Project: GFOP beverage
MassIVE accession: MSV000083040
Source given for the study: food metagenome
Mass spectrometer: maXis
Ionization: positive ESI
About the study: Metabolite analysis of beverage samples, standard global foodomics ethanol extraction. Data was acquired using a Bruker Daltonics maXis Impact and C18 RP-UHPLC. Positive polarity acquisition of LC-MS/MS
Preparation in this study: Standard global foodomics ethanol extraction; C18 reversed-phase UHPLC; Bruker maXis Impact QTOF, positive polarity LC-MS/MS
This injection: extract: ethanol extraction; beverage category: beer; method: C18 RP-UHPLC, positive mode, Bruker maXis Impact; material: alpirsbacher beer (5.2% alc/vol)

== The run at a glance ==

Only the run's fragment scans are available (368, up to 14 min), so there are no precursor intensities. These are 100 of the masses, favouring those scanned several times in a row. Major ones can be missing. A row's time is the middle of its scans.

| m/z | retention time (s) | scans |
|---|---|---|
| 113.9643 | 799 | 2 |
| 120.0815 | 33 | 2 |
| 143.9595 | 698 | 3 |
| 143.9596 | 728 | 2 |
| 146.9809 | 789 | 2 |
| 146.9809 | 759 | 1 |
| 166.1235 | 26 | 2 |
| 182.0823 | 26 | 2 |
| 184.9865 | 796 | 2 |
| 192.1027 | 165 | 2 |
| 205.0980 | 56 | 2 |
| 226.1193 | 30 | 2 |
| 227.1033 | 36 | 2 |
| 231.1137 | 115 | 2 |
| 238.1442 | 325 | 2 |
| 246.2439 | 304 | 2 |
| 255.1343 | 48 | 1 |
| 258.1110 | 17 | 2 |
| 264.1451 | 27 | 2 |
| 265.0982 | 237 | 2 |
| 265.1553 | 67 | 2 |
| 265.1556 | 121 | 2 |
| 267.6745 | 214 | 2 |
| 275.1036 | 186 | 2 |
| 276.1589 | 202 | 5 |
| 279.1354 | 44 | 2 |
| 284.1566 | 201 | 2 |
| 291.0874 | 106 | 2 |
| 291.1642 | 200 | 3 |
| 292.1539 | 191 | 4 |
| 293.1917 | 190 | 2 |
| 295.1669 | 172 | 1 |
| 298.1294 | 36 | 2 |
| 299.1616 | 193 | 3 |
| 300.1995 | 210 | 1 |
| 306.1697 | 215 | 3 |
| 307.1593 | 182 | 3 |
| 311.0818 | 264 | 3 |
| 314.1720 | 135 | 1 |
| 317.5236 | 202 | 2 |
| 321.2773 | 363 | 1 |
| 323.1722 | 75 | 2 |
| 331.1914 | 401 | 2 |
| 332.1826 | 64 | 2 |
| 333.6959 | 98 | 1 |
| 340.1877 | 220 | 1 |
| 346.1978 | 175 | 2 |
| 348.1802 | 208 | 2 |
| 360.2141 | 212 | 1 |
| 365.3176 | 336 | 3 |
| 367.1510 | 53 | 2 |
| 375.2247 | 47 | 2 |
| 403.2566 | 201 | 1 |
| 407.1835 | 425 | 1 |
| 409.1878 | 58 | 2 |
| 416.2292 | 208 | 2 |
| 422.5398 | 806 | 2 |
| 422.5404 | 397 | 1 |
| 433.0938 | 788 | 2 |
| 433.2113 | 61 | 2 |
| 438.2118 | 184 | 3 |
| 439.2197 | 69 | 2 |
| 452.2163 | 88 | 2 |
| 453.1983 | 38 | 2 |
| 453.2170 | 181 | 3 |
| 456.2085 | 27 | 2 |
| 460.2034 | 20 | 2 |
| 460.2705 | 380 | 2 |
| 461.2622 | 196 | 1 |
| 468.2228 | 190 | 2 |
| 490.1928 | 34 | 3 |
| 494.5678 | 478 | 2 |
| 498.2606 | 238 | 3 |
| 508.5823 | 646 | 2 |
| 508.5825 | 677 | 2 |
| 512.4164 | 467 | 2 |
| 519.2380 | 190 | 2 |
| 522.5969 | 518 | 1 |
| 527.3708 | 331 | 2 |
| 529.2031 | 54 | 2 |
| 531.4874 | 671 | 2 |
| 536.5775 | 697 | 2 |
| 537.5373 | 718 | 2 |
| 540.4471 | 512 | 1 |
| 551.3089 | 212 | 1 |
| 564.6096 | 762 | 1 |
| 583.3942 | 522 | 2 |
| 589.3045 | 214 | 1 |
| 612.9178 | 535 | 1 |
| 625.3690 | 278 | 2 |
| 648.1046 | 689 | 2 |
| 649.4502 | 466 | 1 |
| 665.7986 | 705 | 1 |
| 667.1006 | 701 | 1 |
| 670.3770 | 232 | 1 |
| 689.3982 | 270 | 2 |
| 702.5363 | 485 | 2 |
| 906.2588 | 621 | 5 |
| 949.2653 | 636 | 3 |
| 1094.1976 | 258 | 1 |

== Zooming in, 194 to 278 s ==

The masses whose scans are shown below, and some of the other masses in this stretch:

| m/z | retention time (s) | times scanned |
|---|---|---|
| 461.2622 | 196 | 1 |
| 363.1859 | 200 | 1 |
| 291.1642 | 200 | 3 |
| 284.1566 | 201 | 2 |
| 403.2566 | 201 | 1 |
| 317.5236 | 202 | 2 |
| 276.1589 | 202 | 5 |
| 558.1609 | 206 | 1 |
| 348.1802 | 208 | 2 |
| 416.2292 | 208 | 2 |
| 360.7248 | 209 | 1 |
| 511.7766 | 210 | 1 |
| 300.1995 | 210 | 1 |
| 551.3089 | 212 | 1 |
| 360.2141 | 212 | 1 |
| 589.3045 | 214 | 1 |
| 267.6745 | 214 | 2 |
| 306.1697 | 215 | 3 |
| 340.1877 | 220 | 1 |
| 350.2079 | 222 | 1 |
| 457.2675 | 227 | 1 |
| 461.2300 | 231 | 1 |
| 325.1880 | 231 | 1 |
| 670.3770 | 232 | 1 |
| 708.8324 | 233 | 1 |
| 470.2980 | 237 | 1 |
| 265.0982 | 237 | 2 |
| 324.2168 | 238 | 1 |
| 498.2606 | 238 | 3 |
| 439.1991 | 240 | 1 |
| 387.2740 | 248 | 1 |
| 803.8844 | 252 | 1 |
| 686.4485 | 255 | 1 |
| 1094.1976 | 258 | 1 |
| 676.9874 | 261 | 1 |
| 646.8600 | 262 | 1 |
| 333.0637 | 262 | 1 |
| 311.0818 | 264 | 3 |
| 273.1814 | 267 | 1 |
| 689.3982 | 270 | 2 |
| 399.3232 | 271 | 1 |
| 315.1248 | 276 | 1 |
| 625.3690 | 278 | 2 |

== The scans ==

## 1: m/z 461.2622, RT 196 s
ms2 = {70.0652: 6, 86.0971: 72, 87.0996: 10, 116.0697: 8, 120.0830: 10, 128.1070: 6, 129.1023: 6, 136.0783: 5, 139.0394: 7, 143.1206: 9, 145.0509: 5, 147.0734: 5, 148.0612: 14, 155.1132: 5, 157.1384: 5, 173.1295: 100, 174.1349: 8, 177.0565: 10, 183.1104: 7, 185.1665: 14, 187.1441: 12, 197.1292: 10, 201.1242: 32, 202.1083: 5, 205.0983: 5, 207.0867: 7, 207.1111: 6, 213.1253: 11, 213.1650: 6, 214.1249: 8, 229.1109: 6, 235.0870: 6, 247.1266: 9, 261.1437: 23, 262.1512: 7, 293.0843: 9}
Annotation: Ion C20H37N4O8+, likely [M+H]+ of C20H36N4O8; structure open. Estimated probability 0.96.
Peaks:
- 70.0652 = C4H8N+
- 86.0971 = C5H12N+
- 128.1070 = C7H14NO+
- 129.1023 = C6H13N2O+
- 139.0394 = C7H7O3+
- 148.0612 = C5H10NO4+
- 173.1295 = C8H17N2O2+
- 183.1104 = C4H15N4O4+
- 185.1665 = C10H21N2O+
- 187.1441 = C9H19N2O2+
- 197.1292 = C10H17N2O2+
- 201.1242 = C9H17N2O3+
- 202.1083 = C9H16NO4+
- 205.0983 = C11H13N2O2+
- 207.0867 = C8H15O6+
- 213.1253 = C10H17N2O3+
- 213.1650 = C16H21+
- 235.0870 = C15H11N2O+

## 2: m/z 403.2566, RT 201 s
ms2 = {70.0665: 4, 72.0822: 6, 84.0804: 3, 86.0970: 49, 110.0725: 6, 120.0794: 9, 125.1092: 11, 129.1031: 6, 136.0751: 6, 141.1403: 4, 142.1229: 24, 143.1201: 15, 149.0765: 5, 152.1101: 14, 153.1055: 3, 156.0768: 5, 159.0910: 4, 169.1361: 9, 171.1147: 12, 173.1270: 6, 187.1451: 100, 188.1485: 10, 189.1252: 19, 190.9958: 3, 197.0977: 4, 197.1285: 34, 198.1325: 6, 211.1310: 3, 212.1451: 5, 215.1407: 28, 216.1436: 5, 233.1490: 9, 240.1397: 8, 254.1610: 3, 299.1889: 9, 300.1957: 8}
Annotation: Ion C18H35N4O6+, likely [M+H]+ of C18H34N4O6; structure open. Estimated probability 0.79.
Peaks:
- 86.0970 = C5H12N+
- 110.0725 = C5H8N3+
- 129.1031 = C6H13N2O+
- 141.1403 = C8H17N2+
- 142.1229 = C8H16NO+
- 156.0768 = C6H10N3O2+
- 171.1147 = C8H15N2O2+
- 187.1451 = C9H19N2O2+
- 189.1252 = C8H17N2O3+
- 197.0977 = C14H13O+
- 197.1285 = C10H17N2O2+
- 212.1451 = C15H18N+
- 215.1407 = C10H19N2O3+
- 240.1397 = C16H18NO+
- 299.1889 = C17H23N4O+

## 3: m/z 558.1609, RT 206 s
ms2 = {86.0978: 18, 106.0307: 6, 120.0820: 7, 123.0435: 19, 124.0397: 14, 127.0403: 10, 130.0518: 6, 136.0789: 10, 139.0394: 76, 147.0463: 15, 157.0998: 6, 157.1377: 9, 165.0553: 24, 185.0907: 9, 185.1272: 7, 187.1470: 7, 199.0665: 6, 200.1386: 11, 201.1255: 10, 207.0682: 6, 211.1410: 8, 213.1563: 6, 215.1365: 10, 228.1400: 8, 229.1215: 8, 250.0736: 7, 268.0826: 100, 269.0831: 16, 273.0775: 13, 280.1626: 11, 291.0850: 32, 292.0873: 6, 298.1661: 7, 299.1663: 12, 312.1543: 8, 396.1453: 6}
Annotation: Small ions: 127.0403 C6H7O3+, 120.0820 C8H10N+.

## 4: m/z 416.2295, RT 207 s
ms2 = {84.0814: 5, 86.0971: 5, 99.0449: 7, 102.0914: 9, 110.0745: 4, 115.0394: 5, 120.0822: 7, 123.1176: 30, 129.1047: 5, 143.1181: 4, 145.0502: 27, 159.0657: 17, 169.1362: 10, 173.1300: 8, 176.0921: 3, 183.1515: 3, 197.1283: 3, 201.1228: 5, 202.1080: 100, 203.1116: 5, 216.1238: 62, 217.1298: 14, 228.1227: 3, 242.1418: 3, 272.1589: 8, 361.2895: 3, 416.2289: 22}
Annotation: Ion C20H34NO8+, likely [M+H]+ of C20H33NO8; structure open. Estimated probability 0.90.
Peaks:
- 84.0814 = C5H10N+
- 86.0971 = C5H12N+
- 99.0449 = C5H7O2+
- 102.0914 = C5H12NO+
- 115.0394 = C5H7O3+
- 120.0822 = C8H10N+
- 123.1176 = C9H15+
- 145.0502 = C6H9O4+
- 159.0657 = C7H11O4+
- 202.1080 = C9H16NO4+
- 216.1238 = C10H18NO4+
- 416.2289 = C20H34NO8+ precursor
Structure candidates for C20H33NO8 [M+H]+, most likely first:
- COC(=O)CCC(=O)OC1CC(C)(C)N(CCOC(=O)CCC(=O)O)C(C)(C)C1 (in silico) (21%)
- none of these (79%)

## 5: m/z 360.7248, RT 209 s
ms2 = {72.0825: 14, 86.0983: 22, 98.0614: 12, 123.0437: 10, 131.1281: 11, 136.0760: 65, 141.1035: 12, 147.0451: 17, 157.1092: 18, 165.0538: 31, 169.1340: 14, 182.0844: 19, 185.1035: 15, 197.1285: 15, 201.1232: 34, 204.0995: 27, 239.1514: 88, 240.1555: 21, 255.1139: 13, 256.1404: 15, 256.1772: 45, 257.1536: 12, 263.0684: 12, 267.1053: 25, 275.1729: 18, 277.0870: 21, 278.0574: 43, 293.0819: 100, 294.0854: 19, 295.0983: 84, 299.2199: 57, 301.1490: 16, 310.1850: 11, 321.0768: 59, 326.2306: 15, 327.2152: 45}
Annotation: Small ions: 157.1092 C6H13N4O+, 141.1035 C7H13N2O+, 98.0614 C5H8NO+.

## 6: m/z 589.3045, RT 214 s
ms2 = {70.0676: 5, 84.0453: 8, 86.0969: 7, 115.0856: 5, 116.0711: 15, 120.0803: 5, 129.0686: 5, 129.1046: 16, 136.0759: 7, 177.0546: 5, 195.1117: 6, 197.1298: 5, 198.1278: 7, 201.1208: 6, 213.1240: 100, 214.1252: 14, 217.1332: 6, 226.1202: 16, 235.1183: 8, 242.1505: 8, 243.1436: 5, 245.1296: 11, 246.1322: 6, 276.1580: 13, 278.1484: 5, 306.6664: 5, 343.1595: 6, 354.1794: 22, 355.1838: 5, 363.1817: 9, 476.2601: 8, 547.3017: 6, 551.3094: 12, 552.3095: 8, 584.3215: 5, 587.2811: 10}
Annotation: Small ions: 116.0711 C5H10NO2+, 86.0969 C5H12N+, 84.0453 C4H6NO+.

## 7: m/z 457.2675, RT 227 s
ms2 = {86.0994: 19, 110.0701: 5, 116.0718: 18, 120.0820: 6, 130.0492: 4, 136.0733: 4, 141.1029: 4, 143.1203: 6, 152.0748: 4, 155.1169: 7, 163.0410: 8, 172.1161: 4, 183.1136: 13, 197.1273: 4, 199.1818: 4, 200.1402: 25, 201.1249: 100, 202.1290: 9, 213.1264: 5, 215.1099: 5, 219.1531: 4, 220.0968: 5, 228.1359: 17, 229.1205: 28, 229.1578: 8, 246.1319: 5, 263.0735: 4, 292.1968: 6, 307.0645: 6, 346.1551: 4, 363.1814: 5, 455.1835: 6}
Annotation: Small ions: 120.0820 C8H10N+, 116.0718 C5H10NO2+.

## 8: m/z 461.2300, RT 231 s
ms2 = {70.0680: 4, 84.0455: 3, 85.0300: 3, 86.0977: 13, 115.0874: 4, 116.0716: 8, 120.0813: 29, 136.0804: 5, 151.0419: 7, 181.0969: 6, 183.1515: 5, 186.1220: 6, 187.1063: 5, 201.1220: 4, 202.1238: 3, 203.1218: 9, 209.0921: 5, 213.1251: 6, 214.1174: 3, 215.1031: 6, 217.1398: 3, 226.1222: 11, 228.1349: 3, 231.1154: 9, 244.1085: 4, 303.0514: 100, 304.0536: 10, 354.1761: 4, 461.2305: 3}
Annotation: Small ions: 120.0813 C8H10N+, 116.0716 C5H10NO2+, 86.0977 C5H12N+. Often a marker: 120.0813 (phenylalanine immonium); isomers are possible.

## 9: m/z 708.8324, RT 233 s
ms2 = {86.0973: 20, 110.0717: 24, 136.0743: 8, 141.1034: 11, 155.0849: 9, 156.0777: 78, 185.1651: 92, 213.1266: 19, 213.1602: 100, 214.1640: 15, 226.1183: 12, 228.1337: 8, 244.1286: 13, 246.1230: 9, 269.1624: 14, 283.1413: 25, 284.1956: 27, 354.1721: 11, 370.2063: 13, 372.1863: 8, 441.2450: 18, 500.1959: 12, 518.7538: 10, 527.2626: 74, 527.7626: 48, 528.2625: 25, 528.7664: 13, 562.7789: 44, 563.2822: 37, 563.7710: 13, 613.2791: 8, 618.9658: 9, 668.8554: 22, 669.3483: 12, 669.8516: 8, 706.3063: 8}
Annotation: Small ions: 141.1034 C7H13N2O+, 110.0717 C5H8N3+, 86.0973 C5H12N+. Often a marker: 110.0717 (histidine immonium), 86.0973 (leucine or isoleucine immonium); isomers are possible.

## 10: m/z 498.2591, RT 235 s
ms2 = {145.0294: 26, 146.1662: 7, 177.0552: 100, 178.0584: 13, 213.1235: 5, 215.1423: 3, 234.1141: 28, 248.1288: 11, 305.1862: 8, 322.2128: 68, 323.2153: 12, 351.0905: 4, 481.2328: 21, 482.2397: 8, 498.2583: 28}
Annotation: Ion formula C27H36N3O6+; adduct and structure open. Estimated probability 1.00. Likely class: Phenols.
Peaks:
- 145.0294 = C9H5O2+
- 146.1662 = C7H20N3+
- 177.0552 = C10H9O3+
- 213.1235 = C10H17N2O3+
- 234.1141 = C13H16NO3+
- 248.1288 = C14H18NO3+
- 305.1862 = C17H25N2O3+
- 322.2128 = C17H28N3O3+
- 498.2583 = C27H36N3O6+ precursor

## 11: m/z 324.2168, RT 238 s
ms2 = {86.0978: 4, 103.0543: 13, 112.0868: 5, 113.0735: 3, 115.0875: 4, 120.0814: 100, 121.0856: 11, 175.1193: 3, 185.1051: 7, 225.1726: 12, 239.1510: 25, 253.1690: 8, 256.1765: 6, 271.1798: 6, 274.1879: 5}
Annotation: Small ions: 120.0814 C8H10N+, 112.0868 C5H10N3+, 103.0543 C8H7+. Often a marker: 120.0814 (phenylalanine immonium); isomers are possible. Tentative formulas, best first: C18H30NO4+ 0.14.

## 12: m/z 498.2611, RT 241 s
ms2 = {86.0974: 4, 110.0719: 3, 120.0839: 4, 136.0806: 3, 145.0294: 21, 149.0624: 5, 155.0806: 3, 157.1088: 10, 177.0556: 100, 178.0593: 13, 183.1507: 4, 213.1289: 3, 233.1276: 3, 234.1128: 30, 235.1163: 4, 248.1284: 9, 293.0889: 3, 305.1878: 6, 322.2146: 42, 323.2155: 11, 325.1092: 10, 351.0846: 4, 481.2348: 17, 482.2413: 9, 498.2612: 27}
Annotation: Ion formula C27H36N3O6+; adduct and structure open. Estimated probability 1.00.
Peaks:
- 145.0294 = C9H5O2+
- 177.0556 = C10H9O3+
- 234.1128 = C13H16NO3+
- 248.1284 = C14H18NO3+
- 305.1878 = C17H25N2O3+
- 322.2146 = C17H28N3O3+
- 325.1092 = C19H17O5+
- 481.2348 = C27H33N2O6+ (loss of NH3)
- 498.2612 = C27H36N3O6+ precursor

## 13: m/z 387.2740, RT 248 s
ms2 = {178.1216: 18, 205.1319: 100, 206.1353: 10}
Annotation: Ion formula C20H36N4NaO2+; adduct and structure open. Estimated probability 0.98.
Peaks:
- 178.1216 = C9H17NNaO+
- 205.1319 = C10H18N2NaO+

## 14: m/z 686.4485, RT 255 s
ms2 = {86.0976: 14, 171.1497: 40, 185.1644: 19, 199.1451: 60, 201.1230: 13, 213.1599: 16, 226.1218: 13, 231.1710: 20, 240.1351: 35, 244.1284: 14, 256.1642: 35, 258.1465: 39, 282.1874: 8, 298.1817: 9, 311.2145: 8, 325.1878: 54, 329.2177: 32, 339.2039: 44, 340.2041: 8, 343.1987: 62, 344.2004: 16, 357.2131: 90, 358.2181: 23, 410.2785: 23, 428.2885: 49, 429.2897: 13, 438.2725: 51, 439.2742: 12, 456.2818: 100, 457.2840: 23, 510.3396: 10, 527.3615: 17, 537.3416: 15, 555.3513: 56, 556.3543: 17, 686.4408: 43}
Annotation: Best ion formula, uncertain: C32H60N7O9+. Estimated probability 0.71.
Peaks:
- 86.0976 = C5H12N+
- 171.1497 = C9H19N2O+
- 199.1451 = C10H19N2O2+
- 213.1599 = C11H21N2O2+
- 231.1710 = C11H23N2O3+
- 240.1351 = C11H18N3O3+
- 244.1284 = C8H16N6O3+•
- 256.1642 = C7H22N5O5+
- 282.1874 = C19H24NO+
- 298.1817 = C19H24NO2+
- 311.2145 = C20H27N2O+
- 329.2177 = C10H29N6O6+
- 340.2041 = C20H26N3O2+
- 510.3396 = C23H48N3O9+
- 537.3416 = C26H45N6O6+
- 555.3513 = C26H47N6O7+
- 686.4408 = C32H60N7O9+ precursor
Structure candidates for C32H59N7O9 [M+H]+, most likely first:
- CCC(C)C(N)C(=O)NC(C)(C)C(=O)NC(CC(C)C)C(=O)NC(CC(=O)O)C(=O)NC(CCCCN)C(=O)NC(C(=O)O)C(C)CC (11%)
- CCC(C)C(NC(=O)C(NC(=O)C(CC(C)C)NC(=O)C(CCCCN)NC(=O)C(N)CC(=O)O)C(C)C)C(=O)NC(C(=O)O)C(C)C (in silico) (5%)
- CCC(C)C(N)C(=O)NC(C(=O)NC(CC(=O)O)C(=O)NC(CC(C)C)C(=O)NC(C(=O)NC(CCCCN)C(=O)O)C(C)C)C(C)C (4%)
- none of these (80%)

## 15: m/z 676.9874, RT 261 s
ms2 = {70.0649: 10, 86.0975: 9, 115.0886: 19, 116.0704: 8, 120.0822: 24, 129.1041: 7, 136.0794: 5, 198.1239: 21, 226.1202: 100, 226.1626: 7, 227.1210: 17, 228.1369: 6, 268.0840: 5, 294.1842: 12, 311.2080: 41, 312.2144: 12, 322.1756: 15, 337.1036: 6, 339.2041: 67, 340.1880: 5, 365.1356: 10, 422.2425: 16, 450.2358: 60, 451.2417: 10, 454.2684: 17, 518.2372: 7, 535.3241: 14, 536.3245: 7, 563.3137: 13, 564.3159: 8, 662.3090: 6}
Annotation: Small ions: 120.0822 C8H10N+, 116.0704 C5H10NO2+, 86.0975 C5H12N+, 70.0649 C4H8N+. Often a marker: 120.0822 (phenylalanine immonium); isomers are possible.

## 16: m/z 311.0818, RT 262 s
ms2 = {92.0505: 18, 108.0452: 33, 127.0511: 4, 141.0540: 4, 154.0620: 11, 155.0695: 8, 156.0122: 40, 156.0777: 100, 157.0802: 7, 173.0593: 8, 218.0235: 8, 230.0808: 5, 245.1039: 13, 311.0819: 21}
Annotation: [M+H]+ of C12H14N4O4S, probably Sulfadimethoxine, COc1cc(NS(=O)(=O)c2ccc(N)cc2)nc(OC)n1. Estimated probability 0.79.
Peaks:
- 92.0505 = C6H6N+ (piece *c1ccc(N)cc1)
- 108.0452 = C6H6NO+
- 154.0620 = C6H8N3O2+ (piece *Nc1cc(OC)nc(OC)n1)
- 156.0122 = C6H6NO2S+ (piece *S(=O)(=O)c1ccc(N)cc1)
- 156.0777 = C6H10N3O2+ (piece *Nc1cc(OC)nc(OC)n1)
- 218.0235 = C6H8N3O4S+ (piece *S(=O)(=O)Nc1cc(OC)nc(OC)n1)
- 245.1039 = C12H13N4O2+ (loss of H2O2S)
- 311.0819 = C12H15N4O4S+ precursor
Structure candidates for C12H14N4O4S [M+H]+, most likely first:
- Sulfadimethoxine, COc1cc(NS(=O)(=O)c2ccc(N)cc2)nc(OC)n1 (79%)
- sulphamoprine, COc1cc(OC)nc(NS(=O)(=O)c2ccc(N)cc2)n1 (9%)
- Sulfadoxine, COc1ncnc(NS(=O)(=O)c2ccc(N)cc2)c1OC (5%)
- none of these (7%)

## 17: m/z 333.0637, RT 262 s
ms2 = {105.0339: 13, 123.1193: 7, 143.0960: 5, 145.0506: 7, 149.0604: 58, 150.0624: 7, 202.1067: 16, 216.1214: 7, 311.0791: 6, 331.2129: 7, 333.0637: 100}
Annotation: Elutes with scan 16, and the two masses fit one molecule, C12H14N4O4S, as [M+H]+ there and [M+Na]+ here. [M+Na]+ of C12H14N4O4S, probably Sulfadimethoxine, COc1cc(NS(=O)(=O)c2ccc(N)cc2)nc(OC)n1. This ion alone may not settle the call. Estimated probability 0.74.
Peaks:
- 105.0339 = C7H5O+
- 149.0604 = C9H9O2+
- 333.0637 = C12H14N4NaO4S+ precursor

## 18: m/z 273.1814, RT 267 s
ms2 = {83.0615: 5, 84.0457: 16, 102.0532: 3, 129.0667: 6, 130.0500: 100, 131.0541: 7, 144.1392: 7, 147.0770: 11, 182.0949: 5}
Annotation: [M+H]+ of C13H24N2O4; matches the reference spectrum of CCCCCCCC(=O)NC(CCC(N)=O)C(=O)O.
Peaks:
- 83.0615 = C4H7N2+
- 84.0457 = C4H6NO+
- 129.0667 = C5H9N2O2+
- 130.0500 = C5H8NO3+ (piece *C(CCC(N)=O)C(=O)O)
- 144.1392 = C8H18NO+ (piece *NC(=O)CCCCCCC)
- 147.0770 = C5H11N2O3+ (piece *NC(CCC(N)=O)C(=O)O)

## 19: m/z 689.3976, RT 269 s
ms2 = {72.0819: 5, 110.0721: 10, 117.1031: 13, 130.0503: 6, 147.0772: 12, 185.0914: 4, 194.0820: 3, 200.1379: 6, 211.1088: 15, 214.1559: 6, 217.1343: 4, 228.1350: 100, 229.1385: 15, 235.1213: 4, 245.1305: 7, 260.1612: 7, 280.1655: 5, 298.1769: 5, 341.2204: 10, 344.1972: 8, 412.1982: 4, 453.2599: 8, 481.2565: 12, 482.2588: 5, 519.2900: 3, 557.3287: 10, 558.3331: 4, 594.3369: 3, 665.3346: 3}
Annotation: Small ions: 147.0772 C5H11N2O3+, 130.0503 C5H8NO3+, 117.1031 C5H13N2O+.

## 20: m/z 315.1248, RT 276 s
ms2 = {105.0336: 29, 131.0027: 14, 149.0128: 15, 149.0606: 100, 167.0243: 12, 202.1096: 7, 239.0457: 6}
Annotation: [M+H]+ of C18H18O5: Diethylene glycol dibenzoate, O=C(OCCOCCOC(=O)c1ccccc1)c1ccccc1, or an isomer much like it. Estimated probability 0.94.
Peaks:
- 105.0336 = C7H5O+
- 149.0606 = C9H9O2+
Structure candidates for C18H18O5 [M+H]+, most likely first:
- Diethylene glycol dibenzoate, O=C(OCCOCCOC(=O)c1ccccc1)c1ccccc1 (41%)
- none of these (59%)

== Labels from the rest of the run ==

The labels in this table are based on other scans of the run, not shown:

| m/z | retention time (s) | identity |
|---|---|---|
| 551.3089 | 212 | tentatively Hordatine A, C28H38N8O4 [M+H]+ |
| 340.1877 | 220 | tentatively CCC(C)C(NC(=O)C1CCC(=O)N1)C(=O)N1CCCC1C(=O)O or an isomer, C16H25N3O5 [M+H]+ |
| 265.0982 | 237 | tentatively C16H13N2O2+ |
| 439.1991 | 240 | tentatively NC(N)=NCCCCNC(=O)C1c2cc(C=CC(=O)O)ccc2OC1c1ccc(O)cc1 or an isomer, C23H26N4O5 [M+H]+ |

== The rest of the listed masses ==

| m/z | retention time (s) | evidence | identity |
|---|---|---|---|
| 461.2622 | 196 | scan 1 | probably C20H36N4O8 [M+H]+ |
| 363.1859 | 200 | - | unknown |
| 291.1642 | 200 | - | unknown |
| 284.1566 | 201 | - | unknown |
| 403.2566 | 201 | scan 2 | probably C18H34N4O6 [M+H]+ |
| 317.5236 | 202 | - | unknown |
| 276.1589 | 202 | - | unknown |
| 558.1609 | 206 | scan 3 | unknown |
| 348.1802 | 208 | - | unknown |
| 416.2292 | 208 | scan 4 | probably C20H33NO8 [M+H]+ |
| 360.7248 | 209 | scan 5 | unknown |
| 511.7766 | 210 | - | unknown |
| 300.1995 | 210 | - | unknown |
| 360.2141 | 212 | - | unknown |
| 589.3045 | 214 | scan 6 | unknown |
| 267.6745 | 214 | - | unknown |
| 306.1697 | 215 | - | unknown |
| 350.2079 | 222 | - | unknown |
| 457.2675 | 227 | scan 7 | unknown |
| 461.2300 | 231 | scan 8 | unknown |
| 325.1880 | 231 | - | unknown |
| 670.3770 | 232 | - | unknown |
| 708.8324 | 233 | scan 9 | unknown |
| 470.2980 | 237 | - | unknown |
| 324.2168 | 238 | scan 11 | unknown |
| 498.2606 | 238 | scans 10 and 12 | C27H36N3O6+ |
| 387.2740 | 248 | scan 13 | C20H36N4NaO2+ |
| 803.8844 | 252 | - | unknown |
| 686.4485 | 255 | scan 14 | tentatively C32H60N7O9+ |
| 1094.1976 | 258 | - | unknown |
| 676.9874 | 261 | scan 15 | unknown |
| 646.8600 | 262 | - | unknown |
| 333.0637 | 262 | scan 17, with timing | probably [M+Na]+ of the molecule that gives 311.0818 (likely Sulfadimethoxine), often an added standard |
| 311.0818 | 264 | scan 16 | likely Sulfadimethoxine, C12H14N4O4S [M+H]+, often an added standard |
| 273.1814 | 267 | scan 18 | putatively CCCCCCCC(=O)NC(CCC(N)=O)C(=O)O, C13H24N2O4 [M+H]+ |
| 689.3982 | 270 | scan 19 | unknown |
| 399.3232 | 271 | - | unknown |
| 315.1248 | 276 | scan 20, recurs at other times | Diethylene glycol dibenzoate or an isomer, C18H18O5 [M+H]+, usually a lab contaminant (perhaps background, or a peak's tail) |
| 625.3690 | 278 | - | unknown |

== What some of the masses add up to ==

- At 264 s, 2 masses probably come from one molecule, likely Sulfadimethoxine (C12H14N4O4S), often an added standard: 311.0818 [M+H]+ and 333.0637 [M+Na]+.